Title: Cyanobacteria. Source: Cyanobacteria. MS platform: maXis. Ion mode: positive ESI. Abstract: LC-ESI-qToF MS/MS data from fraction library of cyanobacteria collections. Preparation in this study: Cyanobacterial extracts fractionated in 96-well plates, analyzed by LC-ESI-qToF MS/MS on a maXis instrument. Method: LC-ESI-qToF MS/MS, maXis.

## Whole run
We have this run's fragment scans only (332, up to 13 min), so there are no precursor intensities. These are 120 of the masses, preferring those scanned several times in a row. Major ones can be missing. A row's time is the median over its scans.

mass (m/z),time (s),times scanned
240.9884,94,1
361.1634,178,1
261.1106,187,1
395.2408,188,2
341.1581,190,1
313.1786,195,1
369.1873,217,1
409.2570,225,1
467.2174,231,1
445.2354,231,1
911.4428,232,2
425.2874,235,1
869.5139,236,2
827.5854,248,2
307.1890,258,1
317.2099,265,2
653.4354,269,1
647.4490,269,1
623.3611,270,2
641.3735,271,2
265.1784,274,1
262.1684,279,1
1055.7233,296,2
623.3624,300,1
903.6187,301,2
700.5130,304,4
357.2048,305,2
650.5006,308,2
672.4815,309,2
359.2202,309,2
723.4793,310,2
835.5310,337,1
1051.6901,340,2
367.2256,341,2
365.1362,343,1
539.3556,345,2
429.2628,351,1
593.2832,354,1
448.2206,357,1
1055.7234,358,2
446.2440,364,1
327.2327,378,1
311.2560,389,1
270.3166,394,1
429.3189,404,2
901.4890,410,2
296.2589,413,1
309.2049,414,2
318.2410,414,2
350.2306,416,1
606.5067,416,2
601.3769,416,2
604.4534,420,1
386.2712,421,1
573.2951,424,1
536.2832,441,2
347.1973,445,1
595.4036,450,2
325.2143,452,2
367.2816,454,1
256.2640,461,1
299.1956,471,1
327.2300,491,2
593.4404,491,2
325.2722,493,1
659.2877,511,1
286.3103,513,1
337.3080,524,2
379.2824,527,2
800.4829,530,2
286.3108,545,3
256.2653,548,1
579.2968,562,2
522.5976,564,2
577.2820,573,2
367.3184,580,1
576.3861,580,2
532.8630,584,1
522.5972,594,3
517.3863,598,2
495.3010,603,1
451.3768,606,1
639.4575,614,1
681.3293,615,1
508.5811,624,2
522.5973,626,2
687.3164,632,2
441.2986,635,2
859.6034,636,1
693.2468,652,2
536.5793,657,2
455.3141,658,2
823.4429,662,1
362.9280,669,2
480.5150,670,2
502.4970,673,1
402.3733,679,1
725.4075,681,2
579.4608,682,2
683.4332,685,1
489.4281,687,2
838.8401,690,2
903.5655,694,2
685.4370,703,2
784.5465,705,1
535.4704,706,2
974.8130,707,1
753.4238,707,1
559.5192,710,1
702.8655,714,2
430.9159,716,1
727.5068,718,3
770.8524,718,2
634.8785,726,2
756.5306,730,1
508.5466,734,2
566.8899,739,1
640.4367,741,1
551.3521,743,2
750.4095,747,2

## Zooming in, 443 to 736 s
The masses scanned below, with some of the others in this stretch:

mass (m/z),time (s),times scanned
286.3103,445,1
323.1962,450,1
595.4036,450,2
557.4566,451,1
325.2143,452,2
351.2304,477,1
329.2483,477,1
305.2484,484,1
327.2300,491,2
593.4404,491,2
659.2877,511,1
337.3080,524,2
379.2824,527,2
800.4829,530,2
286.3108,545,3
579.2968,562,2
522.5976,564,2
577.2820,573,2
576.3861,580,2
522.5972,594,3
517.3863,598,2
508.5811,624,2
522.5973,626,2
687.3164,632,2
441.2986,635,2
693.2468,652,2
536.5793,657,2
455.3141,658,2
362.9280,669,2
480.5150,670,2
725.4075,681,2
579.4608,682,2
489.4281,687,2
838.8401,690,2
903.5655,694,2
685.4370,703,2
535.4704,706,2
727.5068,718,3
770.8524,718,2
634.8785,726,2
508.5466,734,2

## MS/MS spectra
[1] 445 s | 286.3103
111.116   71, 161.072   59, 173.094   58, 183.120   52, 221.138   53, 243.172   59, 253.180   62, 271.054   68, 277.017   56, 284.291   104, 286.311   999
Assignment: Ion formula probably C18H40NO+. This scan alone may not settle the call.

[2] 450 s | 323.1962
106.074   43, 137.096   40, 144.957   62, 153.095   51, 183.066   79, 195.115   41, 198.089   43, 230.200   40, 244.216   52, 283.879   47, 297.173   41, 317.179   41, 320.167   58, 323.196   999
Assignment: Ion formula probably C20H28NaO2+. Another ion of the same compound would help confirm this.

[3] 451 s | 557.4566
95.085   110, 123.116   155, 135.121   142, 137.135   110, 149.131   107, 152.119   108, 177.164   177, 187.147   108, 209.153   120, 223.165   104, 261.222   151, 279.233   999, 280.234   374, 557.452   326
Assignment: Ion formula probably C36H61O4+. (p = 0.72)

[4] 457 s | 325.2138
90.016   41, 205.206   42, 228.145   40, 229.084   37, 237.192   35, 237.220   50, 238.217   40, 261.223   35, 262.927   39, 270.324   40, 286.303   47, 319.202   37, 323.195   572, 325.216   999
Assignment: Ion formula C20H30NaO2+; adduct and structure open. Another ion of the same compound would help confirm this.

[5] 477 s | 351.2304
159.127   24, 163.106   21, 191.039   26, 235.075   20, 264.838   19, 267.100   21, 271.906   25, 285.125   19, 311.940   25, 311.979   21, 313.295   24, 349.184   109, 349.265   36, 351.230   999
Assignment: Ion formula C22H32NaO2+; adduct and structure open. Another ion of the same compound would help confirm this.

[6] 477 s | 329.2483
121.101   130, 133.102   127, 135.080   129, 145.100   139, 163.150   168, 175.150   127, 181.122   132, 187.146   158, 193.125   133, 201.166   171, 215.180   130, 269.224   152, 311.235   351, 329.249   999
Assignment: Fragments: 311.235 C22H31O+, 201.166 C15H21+, 187.146 C14H19+, 163.150 C12H19+. Ion formula C22H33O2+; adduct and structure open. (p = 1.00)

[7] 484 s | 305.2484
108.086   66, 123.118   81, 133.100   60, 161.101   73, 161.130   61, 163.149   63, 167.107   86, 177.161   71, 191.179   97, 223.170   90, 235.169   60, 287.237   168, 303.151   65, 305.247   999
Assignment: Fragments: 287.237 C20H31O+, 191.179 C14H23+. Ion formula C20H33O2+; adduct and structure open. (p = 1.00)

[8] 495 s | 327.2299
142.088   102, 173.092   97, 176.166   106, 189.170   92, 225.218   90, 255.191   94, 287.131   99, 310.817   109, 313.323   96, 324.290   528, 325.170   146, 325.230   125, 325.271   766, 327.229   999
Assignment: Ion formula C20H32NaO2+; adduct and structure open. Another ion of the same compound would help confirm this. Some main peaks are unassigned, so the spectrum may be mixed.

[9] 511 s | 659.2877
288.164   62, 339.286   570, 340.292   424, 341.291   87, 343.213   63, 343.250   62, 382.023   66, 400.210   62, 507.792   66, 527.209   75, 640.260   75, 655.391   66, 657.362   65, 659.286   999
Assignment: Ion formula probably C33H50NaO8P2+. Another ion of the same compound would help confirm this. (p = 0.62)

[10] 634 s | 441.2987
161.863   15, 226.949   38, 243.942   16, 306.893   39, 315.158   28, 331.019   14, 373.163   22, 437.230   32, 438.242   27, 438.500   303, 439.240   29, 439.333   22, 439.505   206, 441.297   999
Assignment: Ion formula probably C26H42NaO4+.

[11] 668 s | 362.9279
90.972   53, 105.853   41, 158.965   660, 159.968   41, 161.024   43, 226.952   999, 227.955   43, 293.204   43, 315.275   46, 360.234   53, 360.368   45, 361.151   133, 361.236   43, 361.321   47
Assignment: Reads as salt cluster ion. (p = 0.80)

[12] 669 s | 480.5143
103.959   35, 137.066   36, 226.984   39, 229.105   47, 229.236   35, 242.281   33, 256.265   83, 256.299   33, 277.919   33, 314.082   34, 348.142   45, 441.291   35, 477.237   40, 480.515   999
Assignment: Assigned product ions: 256.299 C17H38N+, 256.265 C16H34NO+. Ion formula probably C32H66NO+.

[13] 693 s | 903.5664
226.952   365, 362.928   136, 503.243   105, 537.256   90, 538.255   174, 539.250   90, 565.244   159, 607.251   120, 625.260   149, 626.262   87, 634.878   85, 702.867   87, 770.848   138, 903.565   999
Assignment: C55H75N4O7+; most likely C55H74N4O7 as [M+H]+. No structure assigned. (p = 0.76). Class: Tetrapyrroles and derivatives. This scan alone may not settle the call.
Candidates for C55H74N4O7 [M+H]+, with the chance of each:
0.09 C=Cc1c(C)c2cc3nc(c4c5nc(cc6[nH]c(cc1[nH]2)c(C)c6CC)C(C)=C5C(=O)OC4(O)C(=O)OC)C(CCC(=O)OCC=C(C)CCCC(C)CCCC(C)CCCC(C)C)C3C
0.03 CCC1=C(C)C2=NC1=CC1=C(C)C3=C(O)C(O)(C(=O)OC)C(=C4NC(=CC5=NC(=C2)C(C(C)=O)=C5C)C(C)C4CCC(=O)OCC=C(C)CCCC(C)CCCC(C)CCCC(C)C)C3=N1
0.88 none of these

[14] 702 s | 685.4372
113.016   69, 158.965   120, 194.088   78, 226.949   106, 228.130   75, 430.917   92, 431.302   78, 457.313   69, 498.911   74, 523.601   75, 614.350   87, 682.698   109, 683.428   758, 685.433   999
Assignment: Ion formula C42H63NaO4P+; adduct and structure open. Another ion of the same compound would help confirm this.

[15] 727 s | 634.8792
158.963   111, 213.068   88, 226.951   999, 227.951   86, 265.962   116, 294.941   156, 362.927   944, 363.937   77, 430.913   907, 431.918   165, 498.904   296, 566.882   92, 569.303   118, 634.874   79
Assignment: Reads as salt cluster ion. (p = 0.80)

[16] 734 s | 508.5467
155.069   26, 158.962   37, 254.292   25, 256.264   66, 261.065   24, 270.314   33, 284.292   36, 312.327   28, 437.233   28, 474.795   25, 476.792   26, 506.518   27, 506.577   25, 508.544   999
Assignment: Ion formula probably C34H70NO+. This scan alone may not settle the call.

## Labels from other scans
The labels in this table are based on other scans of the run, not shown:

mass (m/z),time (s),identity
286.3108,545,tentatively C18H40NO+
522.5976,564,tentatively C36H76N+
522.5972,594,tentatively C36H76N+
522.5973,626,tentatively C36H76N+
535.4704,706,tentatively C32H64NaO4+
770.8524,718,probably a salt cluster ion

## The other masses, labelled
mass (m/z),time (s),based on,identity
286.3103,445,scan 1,tentatively C18H40NO+
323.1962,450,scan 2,tentatively C20H28NaO2+
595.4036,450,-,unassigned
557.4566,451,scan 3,tentatively C36H61O4+
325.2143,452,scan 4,probably C20H30NaO2+
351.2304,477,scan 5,probably C22H32NaO2+
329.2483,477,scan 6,C22H33O2+
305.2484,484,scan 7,C20H33O2+
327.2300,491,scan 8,probably C20H32NaO2+ (the spectrum may be mixed)
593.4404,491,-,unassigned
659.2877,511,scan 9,tentatively C33H50NaO8P2+
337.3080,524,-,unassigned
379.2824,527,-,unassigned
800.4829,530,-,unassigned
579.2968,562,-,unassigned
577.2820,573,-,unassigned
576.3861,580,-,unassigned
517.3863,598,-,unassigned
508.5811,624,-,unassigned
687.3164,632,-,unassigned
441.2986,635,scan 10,tentatively C26H42NaO4+
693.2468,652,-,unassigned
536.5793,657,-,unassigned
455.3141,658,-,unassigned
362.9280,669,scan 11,probably a salt cluster ion
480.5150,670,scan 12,tentatively C32H66NO+
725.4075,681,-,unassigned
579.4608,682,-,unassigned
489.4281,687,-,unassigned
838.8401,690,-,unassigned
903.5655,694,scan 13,probably C55H74N4O7 [M+H]+
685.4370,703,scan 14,probably C42H63NaO4P+
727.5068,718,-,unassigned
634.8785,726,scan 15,probably a salt cluster ion
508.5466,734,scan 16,tentatively C34H70NO+